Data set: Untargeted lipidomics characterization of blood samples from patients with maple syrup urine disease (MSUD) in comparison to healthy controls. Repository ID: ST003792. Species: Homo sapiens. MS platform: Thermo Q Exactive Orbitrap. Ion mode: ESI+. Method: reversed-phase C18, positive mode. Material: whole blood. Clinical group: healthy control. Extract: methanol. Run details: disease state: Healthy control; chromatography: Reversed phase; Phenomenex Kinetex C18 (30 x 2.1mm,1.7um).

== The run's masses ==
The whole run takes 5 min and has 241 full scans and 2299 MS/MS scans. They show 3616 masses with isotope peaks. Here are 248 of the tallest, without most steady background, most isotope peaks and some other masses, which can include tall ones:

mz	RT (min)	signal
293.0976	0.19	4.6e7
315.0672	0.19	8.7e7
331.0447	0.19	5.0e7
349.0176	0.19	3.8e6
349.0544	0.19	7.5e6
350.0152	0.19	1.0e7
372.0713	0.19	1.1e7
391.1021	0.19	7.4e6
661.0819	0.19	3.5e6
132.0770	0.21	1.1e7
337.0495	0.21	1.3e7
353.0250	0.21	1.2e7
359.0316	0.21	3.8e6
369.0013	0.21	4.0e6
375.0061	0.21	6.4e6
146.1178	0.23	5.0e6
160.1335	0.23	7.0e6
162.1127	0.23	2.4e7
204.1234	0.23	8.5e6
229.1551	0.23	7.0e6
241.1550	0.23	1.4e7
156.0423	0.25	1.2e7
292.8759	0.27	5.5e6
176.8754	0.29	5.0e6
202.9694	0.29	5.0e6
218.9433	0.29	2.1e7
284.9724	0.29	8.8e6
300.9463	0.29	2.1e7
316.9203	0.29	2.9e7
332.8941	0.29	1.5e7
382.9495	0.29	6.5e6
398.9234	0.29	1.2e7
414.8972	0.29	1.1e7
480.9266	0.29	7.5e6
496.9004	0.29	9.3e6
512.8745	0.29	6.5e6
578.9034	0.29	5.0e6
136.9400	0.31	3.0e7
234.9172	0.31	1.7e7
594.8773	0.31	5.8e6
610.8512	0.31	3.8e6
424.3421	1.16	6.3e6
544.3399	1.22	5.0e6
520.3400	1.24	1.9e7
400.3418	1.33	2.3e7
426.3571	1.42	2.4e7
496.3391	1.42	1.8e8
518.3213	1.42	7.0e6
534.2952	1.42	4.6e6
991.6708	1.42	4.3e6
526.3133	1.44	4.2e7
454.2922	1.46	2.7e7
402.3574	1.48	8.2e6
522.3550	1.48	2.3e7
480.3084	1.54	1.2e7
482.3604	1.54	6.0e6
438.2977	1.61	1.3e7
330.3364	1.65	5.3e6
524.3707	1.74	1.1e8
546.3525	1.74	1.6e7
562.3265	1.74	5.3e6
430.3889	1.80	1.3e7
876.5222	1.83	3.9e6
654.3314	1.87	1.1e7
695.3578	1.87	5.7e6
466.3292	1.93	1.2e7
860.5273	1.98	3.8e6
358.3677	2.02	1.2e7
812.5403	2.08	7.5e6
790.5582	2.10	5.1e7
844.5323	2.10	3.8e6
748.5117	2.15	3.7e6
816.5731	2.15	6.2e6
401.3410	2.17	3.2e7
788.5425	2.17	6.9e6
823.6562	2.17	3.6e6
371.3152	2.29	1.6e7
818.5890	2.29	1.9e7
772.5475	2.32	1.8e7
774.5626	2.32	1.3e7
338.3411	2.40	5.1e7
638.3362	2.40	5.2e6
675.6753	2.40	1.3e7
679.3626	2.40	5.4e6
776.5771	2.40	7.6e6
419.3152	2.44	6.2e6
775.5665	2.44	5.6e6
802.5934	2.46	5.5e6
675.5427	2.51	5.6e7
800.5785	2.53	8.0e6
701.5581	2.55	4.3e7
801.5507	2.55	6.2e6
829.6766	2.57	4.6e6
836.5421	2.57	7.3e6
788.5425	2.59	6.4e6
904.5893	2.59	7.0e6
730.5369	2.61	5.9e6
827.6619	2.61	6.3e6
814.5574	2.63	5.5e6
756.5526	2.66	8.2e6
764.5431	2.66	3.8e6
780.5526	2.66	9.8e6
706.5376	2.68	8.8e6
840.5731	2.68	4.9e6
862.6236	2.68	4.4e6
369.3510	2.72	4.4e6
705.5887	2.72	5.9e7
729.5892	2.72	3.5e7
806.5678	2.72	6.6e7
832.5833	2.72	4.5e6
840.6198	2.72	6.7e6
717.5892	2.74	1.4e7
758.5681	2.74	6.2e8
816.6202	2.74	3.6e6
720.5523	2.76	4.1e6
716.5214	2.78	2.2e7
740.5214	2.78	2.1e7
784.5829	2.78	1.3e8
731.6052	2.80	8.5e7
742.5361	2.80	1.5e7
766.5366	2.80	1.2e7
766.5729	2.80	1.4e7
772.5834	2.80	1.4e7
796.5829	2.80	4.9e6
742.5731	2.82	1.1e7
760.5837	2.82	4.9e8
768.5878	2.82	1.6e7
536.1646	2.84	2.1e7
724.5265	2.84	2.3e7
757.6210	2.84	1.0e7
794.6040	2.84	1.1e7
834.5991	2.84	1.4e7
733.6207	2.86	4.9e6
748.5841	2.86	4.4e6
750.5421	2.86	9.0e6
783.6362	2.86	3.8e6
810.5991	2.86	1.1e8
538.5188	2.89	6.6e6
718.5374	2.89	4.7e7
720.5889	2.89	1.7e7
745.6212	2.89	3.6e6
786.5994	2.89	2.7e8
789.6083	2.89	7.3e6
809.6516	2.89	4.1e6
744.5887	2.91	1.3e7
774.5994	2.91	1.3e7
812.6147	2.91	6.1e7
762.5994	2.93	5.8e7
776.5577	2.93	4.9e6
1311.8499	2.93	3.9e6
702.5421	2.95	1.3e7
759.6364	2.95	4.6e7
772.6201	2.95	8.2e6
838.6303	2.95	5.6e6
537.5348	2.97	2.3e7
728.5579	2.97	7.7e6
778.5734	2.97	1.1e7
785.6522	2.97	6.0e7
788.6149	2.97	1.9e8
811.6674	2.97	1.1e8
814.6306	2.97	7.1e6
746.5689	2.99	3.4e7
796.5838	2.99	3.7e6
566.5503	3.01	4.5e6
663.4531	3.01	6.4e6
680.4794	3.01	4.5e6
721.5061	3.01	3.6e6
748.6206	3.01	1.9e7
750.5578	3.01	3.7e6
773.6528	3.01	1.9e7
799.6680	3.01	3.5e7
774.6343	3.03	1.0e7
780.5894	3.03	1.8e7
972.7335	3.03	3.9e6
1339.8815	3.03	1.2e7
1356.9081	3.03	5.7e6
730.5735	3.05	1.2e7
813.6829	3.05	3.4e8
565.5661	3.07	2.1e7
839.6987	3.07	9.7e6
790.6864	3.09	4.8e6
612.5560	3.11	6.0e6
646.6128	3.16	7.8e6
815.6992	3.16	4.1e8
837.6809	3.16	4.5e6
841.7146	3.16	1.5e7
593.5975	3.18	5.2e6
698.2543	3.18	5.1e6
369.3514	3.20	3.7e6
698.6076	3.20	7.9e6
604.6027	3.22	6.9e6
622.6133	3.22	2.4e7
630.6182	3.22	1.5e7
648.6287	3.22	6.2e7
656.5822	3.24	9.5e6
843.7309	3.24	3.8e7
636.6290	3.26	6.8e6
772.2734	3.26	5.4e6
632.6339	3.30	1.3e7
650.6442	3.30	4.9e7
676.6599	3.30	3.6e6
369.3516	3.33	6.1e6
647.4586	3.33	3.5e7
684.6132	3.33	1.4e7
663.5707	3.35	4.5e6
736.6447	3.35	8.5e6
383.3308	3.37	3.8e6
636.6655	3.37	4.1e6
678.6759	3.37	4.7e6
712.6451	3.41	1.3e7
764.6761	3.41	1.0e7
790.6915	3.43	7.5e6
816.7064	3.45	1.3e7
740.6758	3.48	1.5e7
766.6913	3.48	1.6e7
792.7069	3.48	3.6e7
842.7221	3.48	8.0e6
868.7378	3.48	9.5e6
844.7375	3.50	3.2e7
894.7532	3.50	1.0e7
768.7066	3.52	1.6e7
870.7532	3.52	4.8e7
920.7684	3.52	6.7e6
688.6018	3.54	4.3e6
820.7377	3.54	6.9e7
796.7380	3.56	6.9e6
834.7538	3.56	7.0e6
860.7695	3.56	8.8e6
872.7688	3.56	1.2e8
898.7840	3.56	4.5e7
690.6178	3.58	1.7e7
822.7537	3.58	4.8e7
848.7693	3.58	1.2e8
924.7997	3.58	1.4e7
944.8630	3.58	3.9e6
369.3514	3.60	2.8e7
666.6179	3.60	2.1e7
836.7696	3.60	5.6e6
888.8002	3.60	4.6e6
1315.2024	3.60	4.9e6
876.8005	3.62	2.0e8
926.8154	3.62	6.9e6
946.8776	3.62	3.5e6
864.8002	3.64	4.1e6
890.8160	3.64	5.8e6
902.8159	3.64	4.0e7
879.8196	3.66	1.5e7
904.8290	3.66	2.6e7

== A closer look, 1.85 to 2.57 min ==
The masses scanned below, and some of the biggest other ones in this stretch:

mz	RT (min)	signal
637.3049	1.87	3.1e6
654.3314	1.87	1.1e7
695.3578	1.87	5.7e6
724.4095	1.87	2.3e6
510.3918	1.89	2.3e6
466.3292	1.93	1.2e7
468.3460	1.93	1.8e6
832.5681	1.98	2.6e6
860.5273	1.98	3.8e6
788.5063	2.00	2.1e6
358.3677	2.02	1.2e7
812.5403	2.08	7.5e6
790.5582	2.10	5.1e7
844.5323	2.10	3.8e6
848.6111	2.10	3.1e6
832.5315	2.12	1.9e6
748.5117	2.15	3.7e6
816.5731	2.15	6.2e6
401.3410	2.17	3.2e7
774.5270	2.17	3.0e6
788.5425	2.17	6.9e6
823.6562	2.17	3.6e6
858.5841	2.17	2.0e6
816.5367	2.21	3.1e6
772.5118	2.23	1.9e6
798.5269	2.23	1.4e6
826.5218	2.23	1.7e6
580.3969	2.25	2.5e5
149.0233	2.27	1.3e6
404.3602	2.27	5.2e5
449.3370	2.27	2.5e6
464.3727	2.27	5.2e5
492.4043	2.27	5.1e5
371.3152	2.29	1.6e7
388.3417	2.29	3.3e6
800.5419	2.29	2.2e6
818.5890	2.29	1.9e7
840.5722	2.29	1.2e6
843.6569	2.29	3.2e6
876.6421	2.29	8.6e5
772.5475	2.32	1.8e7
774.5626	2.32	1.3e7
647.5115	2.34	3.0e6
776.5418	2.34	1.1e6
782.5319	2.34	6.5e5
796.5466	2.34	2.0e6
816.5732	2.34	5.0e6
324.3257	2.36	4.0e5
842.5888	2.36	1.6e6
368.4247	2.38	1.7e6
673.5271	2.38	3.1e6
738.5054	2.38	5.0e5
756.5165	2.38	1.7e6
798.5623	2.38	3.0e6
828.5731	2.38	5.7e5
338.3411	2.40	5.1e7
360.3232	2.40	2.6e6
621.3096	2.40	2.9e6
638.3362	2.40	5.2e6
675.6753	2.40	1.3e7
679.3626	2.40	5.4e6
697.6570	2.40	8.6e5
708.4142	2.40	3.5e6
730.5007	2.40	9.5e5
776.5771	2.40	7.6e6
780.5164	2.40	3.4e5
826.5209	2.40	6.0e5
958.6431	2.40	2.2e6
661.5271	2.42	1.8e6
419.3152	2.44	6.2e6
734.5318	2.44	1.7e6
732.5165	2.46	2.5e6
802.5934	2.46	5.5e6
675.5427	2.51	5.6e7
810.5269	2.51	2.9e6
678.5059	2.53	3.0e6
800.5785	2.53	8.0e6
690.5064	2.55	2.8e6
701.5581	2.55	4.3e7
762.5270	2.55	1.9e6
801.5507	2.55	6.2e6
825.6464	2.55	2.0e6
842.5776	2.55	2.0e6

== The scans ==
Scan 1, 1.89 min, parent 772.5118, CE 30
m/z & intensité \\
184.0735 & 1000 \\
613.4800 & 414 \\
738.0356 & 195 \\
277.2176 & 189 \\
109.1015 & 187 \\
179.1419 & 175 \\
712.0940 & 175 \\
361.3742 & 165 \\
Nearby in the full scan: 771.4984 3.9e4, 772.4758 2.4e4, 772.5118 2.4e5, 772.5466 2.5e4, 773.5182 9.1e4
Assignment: C41H75NO10P+; most likely C41H74NO10P as [M+H]+. No structure assigned. Confidence 0.80. Class: Glycerophospholipids.
Annotated peaks:
- 109.1015 C8H13+
- 184.0735 C5H15NO4P+
- 277.2176 C18H29O2+
- 613.4800 C39H66O3P+

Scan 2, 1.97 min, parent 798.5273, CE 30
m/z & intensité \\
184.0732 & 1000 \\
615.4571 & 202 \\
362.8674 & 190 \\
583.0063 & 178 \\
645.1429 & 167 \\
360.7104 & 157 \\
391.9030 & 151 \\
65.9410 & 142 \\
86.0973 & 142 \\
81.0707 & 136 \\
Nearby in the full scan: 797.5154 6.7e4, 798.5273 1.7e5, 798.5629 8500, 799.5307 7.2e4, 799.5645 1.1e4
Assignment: Tentative composition C41H78NNaO10P+. This ion alone may not settle the call. Confidence 0.79.
Annotated peaks:
- 81.0707 C6H9+
- 86.0973 C5H12N+

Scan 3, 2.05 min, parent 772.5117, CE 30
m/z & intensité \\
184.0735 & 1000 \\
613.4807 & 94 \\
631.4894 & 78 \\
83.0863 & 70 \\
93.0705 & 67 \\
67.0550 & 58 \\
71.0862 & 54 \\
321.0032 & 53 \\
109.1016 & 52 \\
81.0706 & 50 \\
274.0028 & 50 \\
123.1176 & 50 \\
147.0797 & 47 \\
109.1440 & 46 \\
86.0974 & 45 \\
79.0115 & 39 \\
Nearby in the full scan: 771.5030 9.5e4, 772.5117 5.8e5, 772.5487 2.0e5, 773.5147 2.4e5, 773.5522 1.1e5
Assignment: Tentative composition C41H75NO10P+. Confidence 0.56.
Annotated peaks:
- 67.0550 C5H7+
- 71.0862 C5H11+
- 81.0706 C6H9+
- 83.0863 C6H11+
- 86.0974 C5H12N+
- 93.0705 C7H9+
- 109.1016 C8H13+
- 123.1176 C9H15+
- 184.0735 C5H15NO4P+
- 613.4807 C32H70O8P+
- 631.4894 C39H68O4P+

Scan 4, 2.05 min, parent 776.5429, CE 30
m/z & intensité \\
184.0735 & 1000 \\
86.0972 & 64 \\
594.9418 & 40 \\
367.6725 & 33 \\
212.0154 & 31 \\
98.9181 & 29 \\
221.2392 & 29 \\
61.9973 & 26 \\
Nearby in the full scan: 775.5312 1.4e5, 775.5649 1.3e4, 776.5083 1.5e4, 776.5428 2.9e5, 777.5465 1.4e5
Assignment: Tentative composition C41H79NO10P+. Confidence 0.84.
Annotated peaks:
- 86.0972 C5H12N+
- 184.0735 C5H15NO4P+

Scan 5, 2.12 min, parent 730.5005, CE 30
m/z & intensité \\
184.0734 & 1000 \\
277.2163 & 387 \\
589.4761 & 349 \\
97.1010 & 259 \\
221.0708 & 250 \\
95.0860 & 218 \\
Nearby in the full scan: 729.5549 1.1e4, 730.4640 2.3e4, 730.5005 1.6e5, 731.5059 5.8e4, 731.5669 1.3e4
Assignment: Tentative composition C39H73NO9P+. Confidence 0.72. Class: Glycerophospholipids.
Annotated peaks:
- 95.0860 C7H11+
- 97.1010 C7H13+
- 184.0734 C5H15NO4P+
- 589.4761 C37H66O3P+

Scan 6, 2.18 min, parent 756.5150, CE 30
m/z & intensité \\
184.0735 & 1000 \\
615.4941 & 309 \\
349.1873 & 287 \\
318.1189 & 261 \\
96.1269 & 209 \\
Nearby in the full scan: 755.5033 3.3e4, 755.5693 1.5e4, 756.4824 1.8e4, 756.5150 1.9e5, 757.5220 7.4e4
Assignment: Tentative composition C41H75NO9P+. This scan alone may not settle the call. Confidence 0.79.
Annotated peaks:
- 184.0735 C5H15NO4P+
- 615.4941 C39H68O3P+

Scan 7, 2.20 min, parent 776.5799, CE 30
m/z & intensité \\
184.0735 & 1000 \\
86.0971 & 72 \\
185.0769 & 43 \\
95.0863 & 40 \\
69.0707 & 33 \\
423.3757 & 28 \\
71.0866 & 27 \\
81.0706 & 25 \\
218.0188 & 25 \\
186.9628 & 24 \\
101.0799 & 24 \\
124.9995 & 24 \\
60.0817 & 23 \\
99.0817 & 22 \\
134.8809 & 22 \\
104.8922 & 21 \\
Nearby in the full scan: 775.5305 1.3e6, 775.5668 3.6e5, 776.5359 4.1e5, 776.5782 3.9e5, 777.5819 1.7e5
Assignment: Probably PC 34:1;O, C42H82NO9P, as [M+H]+. Confidence 0.72. The spectrum may be mixed.
Annotated peaks:
- 86.0971 C5H12N+
- 95.0863 C7H11+
- 184.0735 C5H15NO4P+

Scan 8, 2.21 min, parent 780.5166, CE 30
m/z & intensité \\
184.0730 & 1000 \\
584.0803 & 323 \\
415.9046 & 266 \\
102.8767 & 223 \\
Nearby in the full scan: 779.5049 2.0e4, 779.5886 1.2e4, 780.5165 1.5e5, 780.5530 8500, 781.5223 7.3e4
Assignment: Tentative composition C41H76NNaO9P+. This ion alone may not settle the call. Confidence 0.78.

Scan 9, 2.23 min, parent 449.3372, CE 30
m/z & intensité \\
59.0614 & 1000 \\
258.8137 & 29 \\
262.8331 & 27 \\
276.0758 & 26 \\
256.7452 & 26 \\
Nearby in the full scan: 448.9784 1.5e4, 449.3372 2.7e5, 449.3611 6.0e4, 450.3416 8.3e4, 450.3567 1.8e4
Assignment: Tentative composition C26H45N2O4+. Confidence 0.53.
Annotated peaks:
- 59.0614 C2H7N2+

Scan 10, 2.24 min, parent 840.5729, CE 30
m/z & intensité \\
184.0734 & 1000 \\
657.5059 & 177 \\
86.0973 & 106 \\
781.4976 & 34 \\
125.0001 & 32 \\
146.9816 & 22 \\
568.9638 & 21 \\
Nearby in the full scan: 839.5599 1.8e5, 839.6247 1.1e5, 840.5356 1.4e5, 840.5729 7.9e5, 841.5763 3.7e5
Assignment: Tentative composition C44H84NNaO10P+. This ion alone may not settle the call. Confidence 0.80.
Annotated peaks:
- 86.0973 C5H12N+
- 657.5059 C41H70O4P+

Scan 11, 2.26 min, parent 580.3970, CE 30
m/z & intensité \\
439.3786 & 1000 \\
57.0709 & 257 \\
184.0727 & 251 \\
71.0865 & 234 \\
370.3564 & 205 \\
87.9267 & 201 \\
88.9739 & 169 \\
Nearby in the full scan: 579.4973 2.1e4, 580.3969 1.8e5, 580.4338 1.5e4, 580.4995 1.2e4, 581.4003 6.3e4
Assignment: The ion is C29H59NO8P+. Confidence 0.93. Class: Glycerophospholipids.
Annotated peaks:
- 57.0709 C4H9+
- 71.0865 C5H11+
- 439.3786 C27H51O4+

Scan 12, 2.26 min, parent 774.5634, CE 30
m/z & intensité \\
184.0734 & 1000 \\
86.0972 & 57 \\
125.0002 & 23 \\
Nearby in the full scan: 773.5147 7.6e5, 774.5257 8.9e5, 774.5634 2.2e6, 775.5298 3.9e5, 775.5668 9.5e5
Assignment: C42H81NO9P+; most likely C42H80NO9P as [M+H]+. No structure assigned. Confidence 0.85. Class: Glycerophospholipids.
Annotated peaks:
- 86.0972 C5H12N+
- 184.0734 C5H15NO4P+

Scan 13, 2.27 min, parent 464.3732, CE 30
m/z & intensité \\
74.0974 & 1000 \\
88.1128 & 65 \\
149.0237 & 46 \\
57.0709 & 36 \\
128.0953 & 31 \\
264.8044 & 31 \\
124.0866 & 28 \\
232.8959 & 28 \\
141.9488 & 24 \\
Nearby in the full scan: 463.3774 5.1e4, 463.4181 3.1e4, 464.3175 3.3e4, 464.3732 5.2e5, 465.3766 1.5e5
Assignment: Tentative composition C28H50NO4+. Confidence 0.78.
Annotated peaks:
- 74.0974 C4H12N+
- 88.1128 C5H14N+
- 149.0237 C8H5O3+

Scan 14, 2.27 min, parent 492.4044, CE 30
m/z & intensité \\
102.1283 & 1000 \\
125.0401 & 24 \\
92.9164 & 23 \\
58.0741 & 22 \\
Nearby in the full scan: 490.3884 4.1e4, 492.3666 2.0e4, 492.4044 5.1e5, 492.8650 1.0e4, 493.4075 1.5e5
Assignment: Tentative composition C30H54NO4+. Confidence 0.88.
Annotated peaks:
- 102.1283 C6H16N+

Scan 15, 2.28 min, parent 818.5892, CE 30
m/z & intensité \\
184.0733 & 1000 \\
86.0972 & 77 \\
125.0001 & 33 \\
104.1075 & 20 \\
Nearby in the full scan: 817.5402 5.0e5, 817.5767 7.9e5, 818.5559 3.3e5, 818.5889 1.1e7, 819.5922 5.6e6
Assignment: Tentatively the lipid PC 36:2;O2 (C44H84NO10P, [M+H]+). Confidence 0.67.
Annotated peaks:
- 86.0972 C5H12N+
- 184.0733 C5H15NO4P+

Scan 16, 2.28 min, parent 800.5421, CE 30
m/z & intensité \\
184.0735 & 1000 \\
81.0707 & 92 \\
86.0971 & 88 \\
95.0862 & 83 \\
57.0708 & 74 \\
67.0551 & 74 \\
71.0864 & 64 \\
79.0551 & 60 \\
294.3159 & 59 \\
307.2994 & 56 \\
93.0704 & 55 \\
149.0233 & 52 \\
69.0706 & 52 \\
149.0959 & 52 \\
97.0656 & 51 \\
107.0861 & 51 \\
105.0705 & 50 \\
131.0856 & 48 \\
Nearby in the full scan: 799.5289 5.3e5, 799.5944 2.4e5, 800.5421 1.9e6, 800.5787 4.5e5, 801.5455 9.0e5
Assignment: Tentative composition C43H79NO10P+. This scan alone may not settle the call. Confidence 0.69.
Annotated peaks:
- 57.0708 C4H9+
- 67.0551 C5H7+
- 69.0706 C5H9+
- 71.0864 C5H11+
- 79.0551 C6H7+
- 81.0707 C6H9+
- 86.0971 C5H12N+
- 93.0704 C7H9+
- 95.0862 C7H11+
- 97.0656 C6H9O+
- 105.0705 C8H9+
- 107.0861 C8H11+
- 131.0856 C10H11+
- 149.0233 C8H5O3+
- 149.0959 C10H13O+
- 184.0735 C5H15NO4P+
- 294.3159 C20H40N+

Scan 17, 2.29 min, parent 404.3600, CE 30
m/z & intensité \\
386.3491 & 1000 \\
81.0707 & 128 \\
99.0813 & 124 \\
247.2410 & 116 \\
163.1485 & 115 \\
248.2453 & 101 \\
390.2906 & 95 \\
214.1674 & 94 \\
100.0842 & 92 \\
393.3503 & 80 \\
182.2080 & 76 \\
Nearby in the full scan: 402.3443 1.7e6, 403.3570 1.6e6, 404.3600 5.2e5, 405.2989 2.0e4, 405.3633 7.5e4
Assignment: By mass alone: 163.1485 C12H19+, 99.0813 C6H11O+, 81.0707 C6H9+.

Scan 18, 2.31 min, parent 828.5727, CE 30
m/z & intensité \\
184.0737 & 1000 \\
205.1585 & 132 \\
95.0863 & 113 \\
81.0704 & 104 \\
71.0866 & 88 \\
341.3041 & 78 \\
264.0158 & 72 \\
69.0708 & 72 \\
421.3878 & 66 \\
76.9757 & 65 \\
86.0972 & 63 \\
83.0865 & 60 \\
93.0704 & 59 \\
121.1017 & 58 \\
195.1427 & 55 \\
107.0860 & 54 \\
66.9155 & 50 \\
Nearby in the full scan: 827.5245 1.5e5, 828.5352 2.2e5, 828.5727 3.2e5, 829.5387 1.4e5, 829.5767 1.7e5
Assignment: By mass alone: 121.1017 C9H13+, 107.0860 C8H11+, 95.0863 C7H11+, 93.0704 C7H9+, 86.0972 C5H12N+, 83.0865 C6H11+, 81.0704 C6H9+, 71.0866 C5H11+, 69.0708 C5H9+.

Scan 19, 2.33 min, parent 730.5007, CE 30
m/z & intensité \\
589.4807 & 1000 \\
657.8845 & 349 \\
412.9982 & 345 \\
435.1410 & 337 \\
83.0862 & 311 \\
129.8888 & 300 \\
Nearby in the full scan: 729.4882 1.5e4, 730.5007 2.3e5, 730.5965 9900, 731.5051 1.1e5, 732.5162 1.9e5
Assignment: Tentative composition C39H73NO9P+. This scan alone may not settle the call. Much of the strong signal is not assigned to this ion.

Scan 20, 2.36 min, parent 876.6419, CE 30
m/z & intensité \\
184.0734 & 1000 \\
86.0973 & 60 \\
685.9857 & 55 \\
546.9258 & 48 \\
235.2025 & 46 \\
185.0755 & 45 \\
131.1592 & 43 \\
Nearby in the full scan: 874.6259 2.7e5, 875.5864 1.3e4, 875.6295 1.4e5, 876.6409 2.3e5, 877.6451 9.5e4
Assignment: Tentative composition C49H92NNaO8P+. This ion alone may not settle the call. Confidence 0.60.
Annotated peaks:
- 86.0973 C5H12N+

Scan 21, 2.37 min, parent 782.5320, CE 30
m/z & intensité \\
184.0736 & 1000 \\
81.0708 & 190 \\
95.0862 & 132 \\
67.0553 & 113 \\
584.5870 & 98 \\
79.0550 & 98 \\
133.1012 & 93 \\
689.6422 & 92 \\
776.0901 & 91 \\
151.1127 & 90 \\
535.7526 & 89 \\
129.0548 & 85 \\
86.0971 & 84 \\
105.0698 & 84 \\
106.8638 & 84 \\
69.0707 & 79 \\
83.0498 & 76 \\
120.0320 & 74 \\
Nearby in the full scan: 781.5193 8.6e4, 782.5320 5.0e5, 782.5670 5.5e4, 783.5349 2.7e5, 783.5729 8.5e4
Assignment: Tentative composition C43H77NO9P+.
Annotated peaks:
- 67.0553 C5H7+
- 69.0707 C5H9+
- 79.0550 C6H7+
- 81.0708 C6H9+
- 83.0498 C5H7O+
- 86.0971 C5H12N+
- 95.0862 C7H11+
- 105.0698 C8H9+
- 129.0548 C6H9O3+
- 133.1012 C10H13+
- 151.1127 C10H15O+
- 184.0736 C5H15NO4P+

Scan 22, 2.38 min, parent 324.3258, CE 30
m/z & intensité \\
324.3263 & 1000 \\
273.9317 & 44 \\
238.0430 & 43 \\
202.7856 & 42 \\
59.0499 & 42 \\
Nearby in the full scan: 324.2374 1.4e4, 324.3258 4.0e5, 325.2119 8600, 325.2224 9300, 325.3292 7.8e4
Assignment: Tentative composition C21H42NO+. This scan alone may not settle the call.

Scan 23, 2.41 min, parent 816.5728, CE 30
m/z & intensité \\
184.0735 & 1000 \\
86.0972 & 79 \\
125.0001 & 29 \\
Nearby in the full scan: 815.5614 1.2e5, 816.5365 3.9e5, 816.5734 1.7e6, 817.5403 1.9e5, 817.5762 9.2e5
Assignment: Tentative composition C44H83NO10P+. Confidence 0.81. Class: Glycerophospholipids.
Annotated peaks:
- 86.0972 C5H12N+
- 184.0735 C5H15NO4P+

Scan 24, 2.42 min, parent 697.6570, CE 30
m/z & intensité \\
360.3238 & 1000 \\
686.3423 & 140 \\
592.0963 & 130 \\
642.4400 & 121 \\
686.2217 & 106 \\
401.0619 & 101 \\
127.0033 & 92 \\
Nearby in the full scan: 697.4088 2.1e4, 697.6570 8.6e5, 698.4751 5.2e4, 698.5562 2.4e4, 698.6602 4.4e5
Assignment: The ion is C44H86N2NaO2+. This ion alone may not settle the call.

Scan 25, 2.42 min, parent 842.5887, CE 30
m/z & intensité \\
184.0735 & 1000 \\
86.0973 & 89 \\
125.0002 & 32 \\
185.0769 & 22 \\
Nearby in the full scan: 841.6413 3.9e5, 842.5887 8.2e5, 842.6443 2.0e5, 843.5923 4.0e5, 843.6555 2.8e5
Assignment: Tentatively the lipid PC 38:4;O2 (C46H84NO10P, [M+H]+). Confidence 0.67.
Annotated peaks:
- 86.0973 C5H12N+
- 184.0735 C5H15NO4P+

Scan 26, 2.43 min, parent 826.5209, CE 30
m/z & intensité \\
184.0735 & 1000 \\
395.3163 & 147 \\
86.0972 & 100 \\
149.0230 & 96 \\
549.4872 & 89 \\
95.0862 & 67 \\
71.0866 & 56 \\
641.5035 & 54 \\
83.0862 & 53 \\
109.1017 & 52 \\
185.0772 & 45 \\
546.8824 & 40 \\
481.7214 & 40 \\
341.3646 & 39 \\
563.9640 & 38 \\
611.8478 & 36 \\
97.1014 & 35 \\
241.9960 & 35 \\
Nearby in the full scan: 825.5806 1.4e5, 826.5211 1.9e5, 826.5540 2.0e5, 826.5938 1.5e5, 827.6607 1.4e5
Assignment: By mass alone: 109.1017 C8H13+, 95.0862 C7H11+, 86.0972 C5H12N+, 83.0862 C6H11+, 71.0866 C5H11+. The spectrum may be mixed.

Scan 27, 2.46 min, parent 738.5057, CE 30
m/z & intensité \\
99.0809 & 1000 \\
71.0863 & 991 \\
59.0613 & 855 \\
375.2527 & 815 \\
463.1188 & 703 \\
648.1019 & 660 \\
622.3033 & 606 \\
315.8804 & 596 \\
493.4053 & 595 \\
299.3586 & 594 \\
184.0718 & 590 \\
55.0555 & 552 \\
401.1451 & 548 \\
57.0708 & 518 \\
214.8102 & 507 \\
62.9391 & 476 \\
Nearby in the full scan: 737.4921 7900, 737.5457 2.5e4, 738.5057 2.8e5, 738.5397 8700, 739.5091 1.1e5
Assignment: Tentative composition C41H73NO8P+.

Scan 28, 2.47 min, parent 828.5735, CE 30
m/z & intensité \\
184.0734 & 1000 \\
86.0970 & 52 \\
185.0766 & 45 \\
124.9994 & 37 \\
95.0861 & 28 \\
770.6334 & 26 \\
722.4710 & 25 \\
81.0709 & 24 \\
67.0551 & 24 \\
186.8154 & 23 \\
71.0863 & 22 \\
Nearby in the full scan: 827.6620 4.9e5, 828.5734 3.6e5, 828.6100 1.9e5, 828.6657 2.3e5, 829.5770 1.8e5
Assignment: Tentative composition C43H84NNaO10P+. This ion alone may not settle the call. Confidence 0.54. The spectrum may be mixed.
Annotated peaks:
- 86.0970 C5H12N+

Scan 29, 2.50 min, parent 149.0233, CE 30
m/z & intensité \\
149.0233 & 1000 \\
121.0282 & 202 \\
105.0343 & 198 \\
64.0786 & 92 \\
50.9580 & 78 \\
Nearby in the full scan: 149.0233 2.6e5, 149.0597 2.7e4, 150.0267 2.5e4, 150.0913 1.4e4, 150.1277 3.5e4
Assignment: The ion is C8H5O3+. This scan alone may not settle the call. Confidence 0.98.
Annotated peaks:
- 105.0343 C7H5O+
- 121.0282 C7H5O2+
- 149.0233 precursor

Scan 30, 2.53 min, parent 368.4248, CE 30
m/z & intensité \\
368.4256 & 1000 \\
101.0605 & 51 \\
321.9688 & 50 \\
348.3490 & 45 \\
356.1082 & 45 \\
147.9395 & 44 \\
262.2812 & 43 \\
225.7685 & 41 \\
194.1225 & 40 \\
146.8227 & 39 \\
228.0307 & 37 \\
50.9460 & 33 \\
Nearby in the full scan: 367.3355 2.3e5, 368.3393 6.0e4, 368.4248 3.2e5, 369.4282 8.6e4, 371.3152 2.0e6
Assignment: Tentative composition C25H54N+.

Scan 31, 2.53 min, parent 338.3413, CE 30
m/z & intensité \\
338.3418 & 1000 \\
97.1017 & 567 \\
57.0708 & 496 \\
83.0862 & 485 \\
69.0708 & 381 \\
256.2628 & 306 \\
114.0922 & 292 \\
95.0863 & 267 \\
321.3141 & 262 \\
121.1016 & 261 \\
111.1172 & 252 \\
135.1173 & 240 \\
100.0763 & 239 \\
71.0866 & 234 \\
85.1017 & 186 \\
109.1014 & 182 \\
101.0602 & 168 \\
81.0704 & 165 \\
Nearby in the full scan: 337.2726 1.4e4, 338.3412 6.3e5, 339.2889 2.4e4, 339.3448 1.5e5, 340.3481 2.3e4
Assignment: Tentatively the lipid FA 22:1 amide (C22H43NO, [M+H]+). Confidence 0.55.
Annotated peaks:
- 57.0708 C4H9+
- 69.0708 C5H9+
- 71.0866 C5H11+
- 81.0704 C6H9+
- 83.0862 C6H11+
- 85.1017 C6H13+
- 95.0863 C7H11+
- 97.1017 C7H13+
- 100.0763 C5H10NO+
- 109.1014 C8H13+
- 111.1172 C8H15+
- 114.0922 C6H12NO+
- 121.1016 C9H13+
- 135.1173 C10H15+
- 338.3418 precursor

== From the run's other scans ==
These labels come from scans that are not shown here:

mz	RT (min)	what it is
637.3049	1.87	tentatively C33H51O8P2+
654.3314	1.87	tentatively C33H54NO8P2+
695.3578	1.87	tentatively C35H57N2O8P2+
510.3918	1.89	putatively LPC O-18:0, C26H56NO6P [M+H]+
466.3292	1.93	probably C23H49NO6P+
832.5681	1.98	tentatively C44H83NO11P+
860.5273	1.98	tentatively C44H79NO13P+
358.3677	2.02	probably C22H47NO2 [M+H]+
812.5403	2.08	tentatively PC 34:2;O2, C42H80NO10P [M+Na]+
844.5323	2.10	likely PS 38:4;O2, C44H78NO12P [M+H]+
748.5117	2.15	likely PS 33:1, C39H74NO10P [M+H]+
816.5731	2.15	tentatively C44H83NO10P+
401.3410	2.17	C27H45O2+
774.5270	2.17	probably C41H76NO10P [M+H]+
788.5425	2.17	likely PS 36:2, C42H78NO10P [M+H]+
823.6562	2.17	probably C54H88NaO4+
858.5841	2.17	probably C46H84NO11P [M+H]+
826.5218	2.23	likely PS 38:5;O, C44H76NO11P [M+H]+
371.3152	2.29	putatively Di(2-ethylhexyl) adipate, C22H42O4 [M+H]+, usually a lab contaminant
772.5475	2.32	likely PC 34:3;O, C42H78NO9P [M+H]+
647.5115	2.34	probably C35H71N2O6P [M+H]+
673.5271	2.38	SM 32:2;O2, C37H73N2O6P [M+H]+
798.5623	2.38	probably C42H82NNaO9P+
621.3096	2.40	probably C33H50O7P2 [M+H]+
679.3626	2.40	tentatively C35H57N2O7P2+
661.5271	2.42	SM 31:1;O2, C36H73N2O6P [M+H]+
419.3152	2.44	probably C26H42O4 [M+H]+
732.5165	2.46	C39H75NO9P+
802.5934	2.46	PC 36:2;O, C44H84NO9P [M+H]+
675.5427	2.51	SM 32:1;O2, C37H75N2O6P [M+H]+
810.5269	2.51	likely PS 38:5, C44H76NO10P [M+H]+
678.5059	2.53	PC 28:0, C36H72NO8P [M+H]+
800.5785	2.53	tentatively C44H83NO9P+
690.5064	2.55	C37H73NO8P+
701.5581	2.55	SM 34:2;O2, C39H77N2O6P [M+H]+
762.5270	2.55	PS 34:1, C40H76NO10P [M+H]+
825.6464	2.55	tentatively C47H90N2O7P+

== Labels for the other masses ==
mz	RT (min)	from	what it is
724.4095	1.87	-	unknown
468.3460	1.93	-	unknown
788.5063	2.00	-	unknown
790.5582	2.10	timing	probably [M+H]+ of the molecule that gives 812.5403 (tentatively PC 34:2;O2)
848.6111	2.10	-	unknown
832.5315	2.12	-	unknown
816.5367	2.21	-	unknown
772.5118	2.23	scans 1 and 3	probably C41H74NO10P [M+H]+
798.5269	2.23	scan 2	tentatively C41H78NNaO10P+
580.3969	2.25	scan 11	C29H59NO8P+
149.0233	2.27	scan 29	probably C8H5O3+
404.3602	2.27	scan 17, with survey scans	probably an isotope peak of 403.3571
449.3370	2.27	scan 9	tentatively C26H45N2O4+
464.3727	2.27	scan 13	tentatively C28H50NO4+
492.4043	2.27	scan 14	tentatively C30H54NO4+
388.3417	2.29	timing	probably [M+NH4]+ of the molecule that gives 371.3152 (putatively Di(2-ethylhexyl) adipate), usually a lab contaminant
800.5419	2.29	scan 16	tentatively C43H79NO10P+
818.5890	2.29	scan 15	tentatively PC 36:2;O2, C44H84NO10P [M+H]+
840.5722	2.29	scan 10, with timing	probably [M+Na]+ of the molecule that gives 818.5890 (tentatively PC 36:2;O2)
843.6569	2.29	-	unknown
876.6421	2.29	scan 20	tentatively C49H92NNaO8P+
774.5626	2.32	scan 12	probably C42H80NO9P [M+H]+
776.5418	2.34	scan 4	tentatively C41H79NO10P+
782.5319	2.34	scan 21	tentatively C43H77NO9P+
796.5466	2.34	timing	probably [M+Na]+ of the molecule that gives 774.5626 (C42H80NO9P)
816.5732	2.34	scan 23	tentatively C44H83NO10P+
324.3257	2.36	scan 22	tentatively C21H42NO+
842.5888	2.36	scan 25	tentatively PC 38:4;O2, C46H84NO10P [M+H]+
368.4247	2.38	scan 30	tentatively C25H54N+
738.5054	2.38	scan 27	tentatively C41H73NO8P+
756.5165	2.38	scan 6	tentatively C41H75NO9P+
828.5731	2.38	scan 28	tentatively C43H84NNaO10P+ (the spectrum may be mixed)
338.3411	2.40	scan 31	tentatively FA 22:1 amide, C22H43NO [M+H]+, usually a lab contaminant
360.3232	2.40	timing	probably [M+Na]+ of the molecule that gives 338.3411 (tentatively FA 22:1 amide), usually a lab contaminant
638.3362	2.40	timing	probably [M+NH4]+ of the molecule that gives 621.3096 (C33H50O7P2)
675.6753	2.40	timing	probably [2M+H]+ of the molecule that gives 338.3411 (tentatively FA 22:1 amide), usually a lab contaminant
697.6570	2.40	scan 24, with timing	probably [2M+Na]+ of the molecule that gives 338.3411 (tentatively FA 22:1 amide), usually a lab contaminant
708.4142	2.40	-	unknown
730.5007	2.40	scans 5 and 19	tentatively C39H73NO9P+
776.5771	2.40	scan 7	likely PC 34:1;O, C42H82NO9P [M+H]+ (the spectrum may be mixed)
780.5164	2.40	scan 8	tentatively C41H76NNaO9P+
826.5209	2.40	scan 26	unknown
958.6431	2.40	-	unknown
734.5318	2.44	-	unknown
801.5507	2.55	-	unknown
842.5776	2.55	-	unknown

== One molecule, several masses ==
- At 2.08 min, 2 masses probably come from one molecule, tentatively PC 34:2;O2 (C42H80NO10P): 812.5403 [M+Na]+ and 790.5582 [M+H]+.
- At 2.29 min, 2 masses probably come from one molecule, putatively Di(2-ethylhexyl) adipate (C22H42O4), usually a lab contaminant: 371.3152 [M+H]+ and 388.3417 [M+NH4]+.
- At 2.29 min, 2 masses probably come from one molecule, tentatively PC 36:2;O2 (C44H84NO10P): 818.5890 [M+H]+ and 840.5722 [M+Na]+.
- At 2.32 min, 2 masses probably come from one molecule, C42H80NO9P: 774.5626 [M+H]+ and 796.5466 [M+Na]+.
- At 2.40 min, 4 masses probably come from one molecule, tentatively FA 22:1 amide (C22H43NO), usually a lab contaminant: 338.3411 [M+H]+, 360.3232 [M+Na]+, 675.6753 [2M+H]+ and 697.6570 [2M+Na]+.
- At 2.40 min, 2 masses probably come from one molecule, C33H50O7P2: 621.3096 [M+H]+ and 638.3362 [M+NH4]+.